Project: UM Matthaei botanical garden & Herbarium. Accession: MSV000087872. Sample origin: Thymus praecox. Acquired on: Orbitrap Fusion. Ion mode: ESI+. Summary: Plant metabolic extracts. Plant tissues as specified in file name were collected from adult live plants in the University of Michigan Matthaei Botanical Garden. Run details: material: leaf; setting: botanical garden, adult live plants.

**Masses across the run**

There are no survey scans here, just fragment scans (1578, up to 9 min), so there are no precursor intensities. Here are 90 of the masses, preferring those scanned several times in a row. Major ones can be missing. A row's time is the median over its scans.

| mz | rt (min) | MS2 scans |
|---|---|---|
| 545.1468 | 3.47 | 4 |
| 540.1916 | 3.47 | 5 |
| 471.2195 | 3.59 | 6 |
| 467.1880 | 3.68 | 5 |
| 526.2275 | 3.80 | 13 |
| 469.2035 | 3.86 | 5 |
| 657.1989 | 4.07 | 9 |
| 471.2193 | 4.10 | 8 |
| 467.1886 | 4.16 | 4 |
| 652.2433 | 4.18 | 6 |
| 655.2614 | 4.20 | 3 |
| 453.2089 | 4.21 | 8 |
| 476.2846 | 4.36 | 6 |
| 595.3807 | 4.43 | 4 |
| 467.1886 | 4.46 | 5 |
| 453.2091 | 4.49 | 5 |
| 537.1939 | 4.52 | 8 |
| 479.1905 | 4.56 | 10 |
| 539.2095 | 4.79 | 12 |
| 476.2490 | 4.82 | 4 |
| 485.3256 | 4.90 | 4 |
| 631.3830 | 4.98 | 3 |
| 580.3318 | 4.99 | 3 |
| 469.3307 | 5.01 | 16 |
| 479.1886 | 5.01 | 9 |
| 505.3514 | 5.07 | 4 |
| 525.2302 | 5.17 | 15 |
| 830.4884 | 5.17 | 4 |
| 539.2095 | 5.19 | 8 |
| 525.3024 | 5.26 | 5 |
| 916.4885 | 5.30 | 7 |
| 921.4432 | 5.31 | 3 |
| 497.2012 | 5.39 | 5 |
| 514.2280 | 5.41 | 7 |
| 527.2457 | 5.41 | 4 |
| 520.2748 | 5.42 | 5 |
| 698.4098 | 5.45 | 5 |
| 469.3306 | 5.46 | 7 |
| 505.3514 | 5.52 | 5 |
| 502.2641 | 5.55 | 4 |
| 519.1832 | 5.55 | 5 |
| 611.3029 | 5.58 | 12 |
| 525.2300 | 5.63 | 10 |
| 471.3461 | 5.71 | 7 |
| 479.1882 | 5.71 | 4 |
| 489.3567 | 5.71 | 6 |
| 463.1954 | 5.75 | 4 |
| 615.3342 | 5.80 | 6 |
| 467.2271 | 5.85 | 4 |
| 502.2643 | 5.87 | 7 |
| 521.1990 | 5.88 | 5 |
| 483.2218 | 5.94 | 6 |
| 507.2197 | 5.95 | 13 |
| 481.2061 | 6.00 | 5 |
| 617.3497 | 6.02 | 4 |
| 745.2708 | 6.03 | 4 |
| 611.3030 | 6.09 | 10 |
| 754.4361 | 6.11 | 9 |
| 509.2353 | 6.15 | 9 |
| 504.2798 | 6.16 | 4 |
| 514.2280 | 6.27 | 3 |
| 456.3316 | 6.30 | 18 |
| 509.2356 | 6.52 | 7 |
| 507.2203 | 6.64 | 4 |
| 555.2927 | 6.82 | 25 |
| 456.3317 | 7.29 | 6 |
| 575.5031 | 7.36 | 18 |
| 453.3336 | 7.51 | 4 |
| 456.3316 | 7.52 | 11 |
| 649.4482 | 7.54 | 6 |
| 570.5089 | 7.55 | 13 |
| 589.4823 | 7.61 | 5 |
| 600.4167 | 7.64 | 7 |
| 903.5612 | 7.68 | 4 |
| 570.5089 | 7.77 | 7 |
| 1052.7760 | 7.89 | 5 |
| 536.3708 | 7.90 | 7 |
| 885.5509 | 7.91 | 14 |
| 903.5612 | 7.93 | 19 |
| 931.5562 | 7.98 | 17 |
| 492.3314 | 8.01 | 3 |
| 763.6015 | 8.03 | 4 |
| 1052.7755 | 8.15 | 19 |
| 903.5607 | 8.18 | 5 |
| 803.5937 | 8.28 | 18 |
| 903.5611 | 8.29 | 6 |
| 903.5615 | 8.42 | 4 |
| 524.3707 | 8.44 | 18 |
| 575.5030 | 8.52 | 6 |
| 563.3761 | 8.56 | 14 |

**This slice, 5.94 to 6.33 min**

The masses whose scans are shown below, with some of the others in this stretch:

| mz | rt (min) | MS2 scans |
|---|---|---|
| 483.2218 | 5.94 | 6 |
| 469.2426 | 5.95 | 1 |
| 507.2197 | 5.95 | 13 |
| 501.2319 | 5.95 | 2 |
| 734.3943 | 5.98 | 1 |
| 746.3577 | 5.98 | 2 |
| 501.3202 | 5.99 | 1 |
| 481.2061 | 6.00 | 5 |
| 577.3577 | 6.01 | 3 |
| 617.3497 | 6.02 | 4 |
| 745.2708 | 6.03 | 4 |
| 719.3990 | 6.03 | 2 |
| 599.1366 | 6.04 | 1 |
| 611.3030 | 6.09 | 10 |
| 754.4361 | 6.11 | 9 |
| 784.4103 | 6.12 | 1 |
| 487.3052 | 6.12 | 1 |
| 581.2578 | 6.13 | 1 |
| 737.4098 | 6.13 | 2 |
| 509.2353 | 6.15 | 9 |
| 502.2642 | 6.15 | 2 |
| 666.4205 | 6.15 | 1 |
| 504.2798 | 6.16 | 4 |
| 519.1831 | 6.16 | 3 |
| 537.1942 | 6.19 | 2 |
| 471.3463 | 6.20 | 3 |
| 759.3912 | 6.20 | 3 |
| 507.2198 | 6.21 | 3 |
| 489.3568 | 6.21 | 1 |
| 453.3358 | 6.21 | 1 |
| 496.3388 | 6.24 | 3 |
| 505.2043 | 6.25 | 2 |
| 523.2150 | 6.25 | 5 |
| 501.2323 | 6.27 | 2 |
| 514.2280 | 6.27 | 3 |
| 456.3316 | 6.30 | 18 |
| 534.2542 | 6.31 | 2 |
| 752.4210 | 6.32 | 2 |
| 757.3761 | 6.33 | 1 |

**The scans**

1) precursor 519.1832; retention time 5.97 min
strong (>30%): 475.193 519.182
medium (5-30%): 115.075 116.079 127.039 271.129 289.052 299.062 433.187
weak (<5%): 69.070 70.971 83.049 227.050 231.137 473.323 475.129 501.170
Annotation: Ion formula probably C24H32NaO11+. This scan alone may not settle the call.

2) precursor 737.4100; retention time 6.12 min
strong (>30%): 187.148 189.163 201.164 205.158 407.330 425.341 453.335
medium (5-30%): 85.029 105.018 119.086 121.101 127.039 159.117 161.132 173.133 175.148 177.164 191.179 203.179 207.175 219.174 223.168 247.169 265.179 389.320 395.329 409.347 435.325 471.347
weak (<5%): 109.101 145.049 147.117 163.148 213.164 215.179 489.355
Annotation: C39H61O13+; most likely C39H60O13 as [M+H]+. No structure assigned. Confidence 0.97.
Fragment ions:
- 85.029: C4H5O2+
- 105.018: C3H5O4+
- 109.101: C8H13+
- 119.086: C9H11+
- 121.101: C9H13+
- 127.039: C6H7O3+
- 145.049: C6H9O4+
- 147.117: C11H15+
- 159.117: C12H15+
- 161.132: C12H17+
- 163.148: C12H19+
- 173.133: C13H17+
- 175.148: C13H19+
- 177.164: C13H21+
- 187.148: C14H19+
- 189.163: C14H21+
- 191.179: C14H23+
- 201.164: C15H21+
- 203.179: C15H23+
- 205.158: C14H21O+
- 207.175: C14H23O+
- 213.164: C16H21+
- 219.174: C15H23O+
- 389.320: C29H41+
- 407.330: C29H43O+
- 409.347: C29H45O+
- 425.341: C29H45O2+
- 471.347: C30H47O4+

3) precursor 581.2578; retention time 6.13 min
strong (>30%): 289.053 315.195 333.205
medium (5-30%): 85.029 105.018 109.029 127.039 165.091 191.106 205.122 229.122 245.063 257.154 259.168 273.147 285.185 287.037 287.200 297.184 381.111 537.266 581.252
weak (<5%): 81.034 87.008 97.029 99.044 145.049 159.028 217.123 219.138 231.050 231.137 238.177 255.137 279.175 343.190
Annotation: C29H41O12+; most likely C29H40O12 as [M+H]+. No structure assigned.

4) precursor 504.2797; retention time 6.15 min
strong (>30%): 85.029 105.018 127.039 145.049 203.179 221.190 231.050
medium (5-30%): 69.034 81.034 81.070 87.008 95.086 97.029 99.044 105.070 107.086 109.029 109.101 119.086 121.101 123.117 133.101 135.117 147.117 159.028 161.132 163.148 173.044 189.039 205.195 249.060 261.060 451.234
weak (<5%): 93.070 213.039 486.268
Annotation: C24H42NO10+; most likely C24H38O10 as [M+NH4]+. No structure assigned. Confidence 0.99.
Fragment ions:
- 69.034: C4H5O+
- 81.034: C5H5O+
- 81.070: C6H9+
- 85.029: C4H5O2+
- 87.008: C3H3O3+
- 93.070: C7H9+
- 95.086: C7H11+
- 97.029: C5H5O2+
- 99.044: C5H7O2+
- 105.018: C3H5O4+
- 105.070: C8H9+
- 107.086: C8H11+
- 109.029: C6H5O2+
- 109.101: C8H13+
- 119.086: C9H11+
- 121.101: C9H13+
- 123.117: C9H15+
- 127.039: C6H7O3+
- 133.101: C10H13+
- 135.117: C10H15+
- 145.049: C6H9O4+
- 147.117: C11H15+
- 159.028: C6H7O5+
- 161.132: C12H17+
- 163.148: C12H19+
- 173.044: C7H9O5+
- 203.179: C15H23+
- 205.195: C15H25+
- 221.190: C15H25O+
- 231.050: C9H11O7+
- 451.234: C24H35O8+

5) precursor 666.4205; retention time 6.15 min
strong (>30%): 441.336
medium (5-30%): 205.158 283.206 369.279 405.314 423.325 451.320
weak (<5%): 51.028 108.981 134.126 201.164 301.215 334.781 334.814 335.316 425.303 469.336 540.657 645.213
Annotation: C36H60NO10+; most likely C36H56O10 as [M+NH4]+. No structure assigned. Confidence 0.98. Class: Prenol lipids.
Fragment ions:
- 283.206: C20H27O+
- 369.279: C25H37O2+
- 423.325: C29H43O2+
- 441.336: C29H45O3+

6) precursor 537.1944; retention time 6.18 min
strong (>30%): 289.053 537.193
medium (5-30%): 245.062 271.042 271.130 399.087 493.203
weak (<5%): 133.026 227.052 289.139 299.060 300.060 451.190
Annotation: C24H34NaO12+; most likely C24H34O12 as [M+Na]+. No structure assigned. Confidence 0.98.
Fragment ions:
- 133.026: C6H6NaO2+
- 271.042: C9H12NaO8+
- 289.053: C9H14NaO9+
- 537.193: precursor

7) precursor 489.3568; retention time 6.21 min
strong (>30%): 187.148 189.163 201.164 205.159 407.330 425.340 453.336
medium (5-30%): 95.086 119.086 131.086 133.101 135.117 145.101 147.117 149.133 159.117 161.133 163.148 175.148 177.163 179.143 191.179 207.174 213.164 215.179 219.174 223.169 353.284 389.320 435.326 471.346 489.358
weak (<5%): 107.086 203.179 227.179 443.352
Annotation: Composition C30H49O5+; not identified further. Confidence 1.00.
Fragment ions:
- 95.086: C7H11+
- 107.086: C8H11+
- 119.086: C9H11+
- 131.086: C10H11+
- 133.101: C10H13+
- 135.117: C10H15+
- 145.101: C11H13+
- 147.117: C11H15+
- 149.133: C11H17+
- 159.117: C12H15+
- 161.133: C12H17+
- 163.148: C12H19+
- 175.148: C13H19+
- 177.163: C13H21+
- 179.143: C12H19O+
- 187.148: C14H19+
- 189.163: C14H21+
- 191.179: C14H23+
- 201.164: C15H21+
- 203.179: C15H23+
- 205.159: C14H21O+
- 207.174: C14H23O+
- 213.164: C16H21+
- 215.179: C16H23+
- 219.174: C15H23O+
- 227.179: C17H23+
- 353.284: C25H37O+
- 389.320: C29H41+
- 407.330: C29H43O+
- 435.326: C30H43O2+
- 443.352: C29H47O3+
- 453.336: C30H45O3+
- 471.346: C30H47O4+
- 489.358: precursor

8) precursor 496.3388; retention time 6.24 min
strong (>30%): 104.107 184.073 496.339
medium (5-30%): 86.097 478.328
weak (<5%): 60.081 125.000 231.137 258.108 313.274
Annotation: Lipid: LPC 16:0 (C24H50NO7P, [M+H]+). The spectrum gives chain length, not branching or attachment site.
Fragment ions:
- 86.097: C5H12N+
- 104.107: C5H14NO+
- 184.073: C5H15NO4P+
- 496.339: precursor

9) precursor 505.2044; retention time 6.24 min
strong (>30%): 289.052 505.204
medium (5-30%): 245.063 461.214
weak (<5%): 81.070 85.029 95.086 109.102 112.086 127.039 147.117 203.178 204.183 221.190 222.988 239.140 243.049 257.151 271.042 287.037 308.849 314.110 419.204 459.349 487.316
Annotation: C24H34NaO10+; most likely C24H34O10 as [M+Na]+. No structure assigned.

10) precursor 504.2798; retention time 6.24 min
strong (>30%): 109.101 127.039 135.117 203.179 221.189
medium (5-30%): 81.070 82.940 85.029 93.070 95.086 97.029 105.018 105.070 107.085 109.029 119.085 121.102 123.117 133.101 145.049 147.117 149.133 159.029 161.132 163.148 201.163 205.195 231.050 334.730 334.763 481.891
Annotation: C24H42NO10+; most likely C24H38O10 as [M+NH4]+. No structure assigned. Confidence 0.98. Class: Prenol lipids.
Fragment ions:
- 81.070: C6H9+
- 85.029: C4H5O2+
- 93.070: C7H9+
- 95.086: C7H11+
- 97.029: C5H5O2+
- 105.018: C3H5O4+
- 105.070: C8H9+
- 107.085: C8H11+
- 109.029: C6H5O2+
- 109.101: C8H13+
- 119.085: C9H11+
- 121.102: C9H13+
- 123.117: C9H15+
- 127.039: C6H7O3+
- 133.101: C10H13+
- 135.117: C10H15+
- 145.049: C6H9O4+
- 147.117: C11H15+
- 149.133: C11H17+
- 159.029: C6H7O5+
- 161.132: C12H17+
- 163.148: C12H19+
- 203.179: C15H23+
- 205.195: C15H25+
- 231.050: C9H11O7+

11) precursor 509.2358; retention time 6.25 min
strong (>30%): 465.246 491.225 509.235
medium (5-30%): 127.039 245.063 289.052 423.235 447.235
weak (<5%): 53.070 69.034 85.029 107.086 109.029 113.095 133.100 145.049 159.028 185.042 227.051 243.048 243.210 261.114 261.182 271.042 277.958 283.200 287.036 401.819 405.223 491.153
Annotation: Comes out with scan 4, and the two masses fit one molecule, C24H38O10, as [M+NH4]+ there and [M+Na]+ here. So this ion is probably C24H38NaO10+.
Fragment ions:
- 85.029: C4H5O2+
- 109.029: C6H5O2+
- 127.039: C6H7O3+
- 145.049: C6H9O4+
- 159.028: C6H7O5+
- 243.048: C8H12NaO7+
- 245.063: C8H14NaO7+
- 271.042: C9H12NaO8+
- 423.235: C21H36NaO7+
- 447.235: C23H36NaO7+
- 465.246: C23H38NaO8+
- 491.225: C24H36NaO9+
- 509.235: precursor

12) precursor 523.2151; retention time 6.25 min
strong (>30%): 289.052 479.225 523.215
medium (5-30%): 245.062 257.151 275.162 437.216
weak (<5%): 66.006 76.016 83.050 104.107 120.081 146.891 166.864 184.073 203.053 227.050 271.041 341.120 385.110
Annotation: C24H36NaO11+; most likely C24H36O11 as [M+Na]+. No structure assigned. Confidence 0.99. Class: Prenol lipids.
Fragment ions:
- 257.151: C15H22NaO2+
- 275.162: C15H24NaO3+
- 385.110: C15H22NaO10+
- 437.216: C21H34NaO8+
- 479.225: C23H36NaO9+
- 523.215: precursor

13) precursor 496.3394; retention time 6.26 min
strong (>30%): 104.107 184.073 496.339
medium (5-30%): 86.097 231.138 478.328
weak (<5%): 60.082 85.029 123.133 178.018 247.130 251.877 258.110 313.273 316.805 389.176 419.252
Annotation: LPC 16:0, C24H50NO7P, [M+H]+; lysophosphatidylcholine by its class-specific fragments. Branching and the place of the chain on the backbone are not determined.
Fragment ions:
- 86.097: C5H12N+
- 104.107: C5H14NO+
- 184.073: C5H15NO4P+
- 231.138: C15H19O2+
- 496.339: precursor

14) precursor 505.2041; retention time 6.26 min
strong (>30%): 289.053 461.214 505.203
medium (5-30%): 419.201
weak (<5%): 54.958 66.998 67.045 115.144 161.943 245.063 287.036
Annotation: C24H34NaO10+; most likely C24H34O10 as [M+Na]+. No structure assigned. Confidence 0.96. Class: Prenol lipids.
Fragment ions:
- 289.053: C9H14NaO9+
- 461.214: C23H34NaO8+
- 505.203: precursor

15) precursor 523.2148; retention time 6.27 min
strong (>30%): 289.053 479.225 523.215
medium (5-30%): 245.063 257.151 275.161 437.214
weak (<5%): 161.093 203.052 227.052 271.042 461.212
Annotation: C24H36NaO11+; most likely C24H36O11 as [M+Na]+. No structure assigned. Confidence 0.99. Class: Prenol lipids.
Fragment ions:
- 245.063: C8H14NaO7+
- 257.151: C15H22NaO2+
- 275.161: C15H24NaO3+
- 437.214: C21H34NaO8+
- 479.225: C23H36NaO9+
- 523.215: precursor

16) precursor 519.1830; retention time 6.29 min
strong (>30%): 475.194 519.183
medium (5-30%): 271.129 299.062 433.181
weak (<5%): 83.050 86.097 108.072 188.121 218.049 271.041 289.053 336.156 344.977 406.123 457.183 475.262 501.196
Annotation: C24H32NaO11+; most likely C24H32O11 as [M+Na]+. No structure assigned. Confidence 0.94.
Fragment ions:
- 289.053: C9H14NaO9+
- 299.062: C9H15O11+
- 457.183: C23H30NaO8+
- 475.194: C23H32NaO9+
- 519.183: precursor

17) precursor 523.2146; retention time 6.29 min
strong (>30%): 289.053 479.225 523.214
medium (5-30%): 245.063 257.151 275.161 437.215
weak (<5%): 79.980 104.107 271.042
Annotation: C24H36NaO11+; most likely C24H36O11 as [M+Na]+. No structure assigned. Confidence 0.99. Class: Prenol lipids.
Fragment ions:
- 245.063: C8H14NaO7+
- 289.053: C9H14NaO9+
- 437.215: C21H34NaO8+
- 479.225: C23H36NaO9+
- 523.214: precursor

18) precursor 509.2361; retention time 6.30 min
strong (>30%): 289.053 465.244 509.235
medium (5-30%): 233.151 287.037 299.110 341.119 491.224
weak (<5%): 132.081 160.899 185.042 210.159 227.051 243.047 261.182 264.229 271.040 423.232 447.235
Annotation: Comes out with scan 4, and together they fit one molecule, C24H38O10, as [M+NH4]+ there and [M+Na]+ here. So this ion is probably C24H38NaO10+.
Fragment ions:
- 185.042: C6H10NaO5+
- 243.047: C8H12NaO7+
- 287.037: C9H12NaO9+
- 289.053: C9H14NaO9+
- 299.110: C12H20NaO7+
- 447.235: C23H36NaO7+
- 509.235: precursor

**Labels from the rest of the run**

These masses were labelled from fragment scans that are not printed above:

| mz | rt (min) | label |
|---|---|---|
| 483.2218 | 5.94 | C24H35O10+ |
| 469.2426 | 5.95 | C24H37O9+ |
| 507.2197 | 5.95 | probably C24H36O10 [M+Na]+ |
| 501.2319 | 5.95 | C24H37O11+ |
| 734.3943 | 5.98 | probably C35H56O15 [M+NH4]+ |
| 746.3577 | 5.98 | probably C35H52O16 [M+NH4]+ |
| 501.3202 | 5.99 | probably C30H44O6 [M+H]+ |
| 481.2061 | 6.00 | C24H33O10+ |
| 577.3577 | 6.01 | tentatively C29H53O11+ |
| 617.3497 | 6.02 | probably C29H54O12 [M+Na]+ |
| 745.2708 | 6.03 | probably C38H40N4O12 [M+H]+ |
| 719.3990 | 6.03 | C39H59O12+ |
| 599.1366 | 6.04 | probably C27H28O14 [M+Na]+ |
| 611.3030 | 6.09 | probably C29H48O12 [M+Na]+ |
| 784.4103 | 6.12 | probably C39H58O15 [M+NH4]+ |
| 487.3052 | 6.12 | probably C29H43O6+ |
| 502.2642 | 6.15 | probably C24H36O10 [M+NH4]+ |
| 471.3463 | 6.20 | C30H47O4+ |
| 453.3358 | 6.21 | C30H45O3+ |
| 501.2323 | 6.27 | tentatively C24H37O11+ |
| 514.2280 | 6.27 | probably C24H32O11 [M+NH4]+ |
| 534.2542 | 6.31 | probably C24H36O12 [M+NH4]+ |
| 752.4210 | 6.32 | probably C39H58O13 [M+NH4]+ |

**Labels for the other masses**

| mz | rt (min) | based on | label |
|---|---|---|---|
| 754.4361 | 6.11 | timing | probably [M+NH4]+ of the molecule that gives 737.4098 (C39H60O13) |
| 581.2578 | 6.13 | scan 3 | probably C29H40O12 [M+H]+ |
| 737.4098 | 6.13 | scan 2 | probably C39H60O13 [M+H]+ |
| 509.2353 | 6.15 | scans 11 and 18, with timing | probably [M+Na]+ of the molecule that gives 504.2798 (C24H38O10) |
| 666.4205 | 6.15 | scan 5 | probably C36H56O10 [M+NH4]+ |
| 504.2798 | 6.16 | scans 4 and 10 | probably C24H38O10 [M+NH4]+ |
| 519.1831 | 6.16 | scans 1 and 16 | probably C24H32O11 [M+Na]+ |
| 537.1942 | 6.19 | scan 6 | probably C24H34O12 [M+Na]+ |
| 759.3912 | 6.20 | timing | probably [M+Na]+ of the molecule that gives 737.4098 (C39H60O13) |
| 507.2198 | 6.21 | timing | probably [M+Na]+ of the molecule that gives 502.2642 (C24H36O10) |
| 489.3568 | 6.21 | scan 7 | C30H49O5+ |
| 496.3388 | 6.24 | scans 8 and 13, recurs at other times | LPC 16:0, C24H50NO7P [M+H]+ (perhaps background, or a peak's tail) |
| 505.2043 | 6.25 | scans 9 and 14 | probably C24H34O10 [M+Na]+ |
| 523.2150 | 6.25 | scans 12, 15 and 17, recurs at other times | probably C24H36O11 [M+Na]+ (perhaps background, or a peak's tail) |
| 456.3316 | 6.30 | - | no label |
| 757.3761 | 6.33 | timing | probably [M+Na]+ of the molecule that gives 752.4210 (C39H58O13) |

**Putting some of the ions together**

- At 6.13 min, 3 masses probably come from one molecule, C39H60O13: 737.4098 [M+H]+, 759.3912 [M+Na]+ and 754.4361 [M+NH4]+.
- At 6.15 min, 2 masses probably come from one molecule, C24H36O10: 502.2642 [M+NH4]+ and 507.2198 [M+Na]+.
- At 6.16 min, 2 masses probably come from one molecule, C24H38O10: 504.2798 [M+NH4]+ and 509.2353 [M+Na]+.
- At 6.32 min, 2 masses probably come from one molecule, C39H58O13: 752.4210 [M+NH4]+ and 757.3761 [M+Na]+.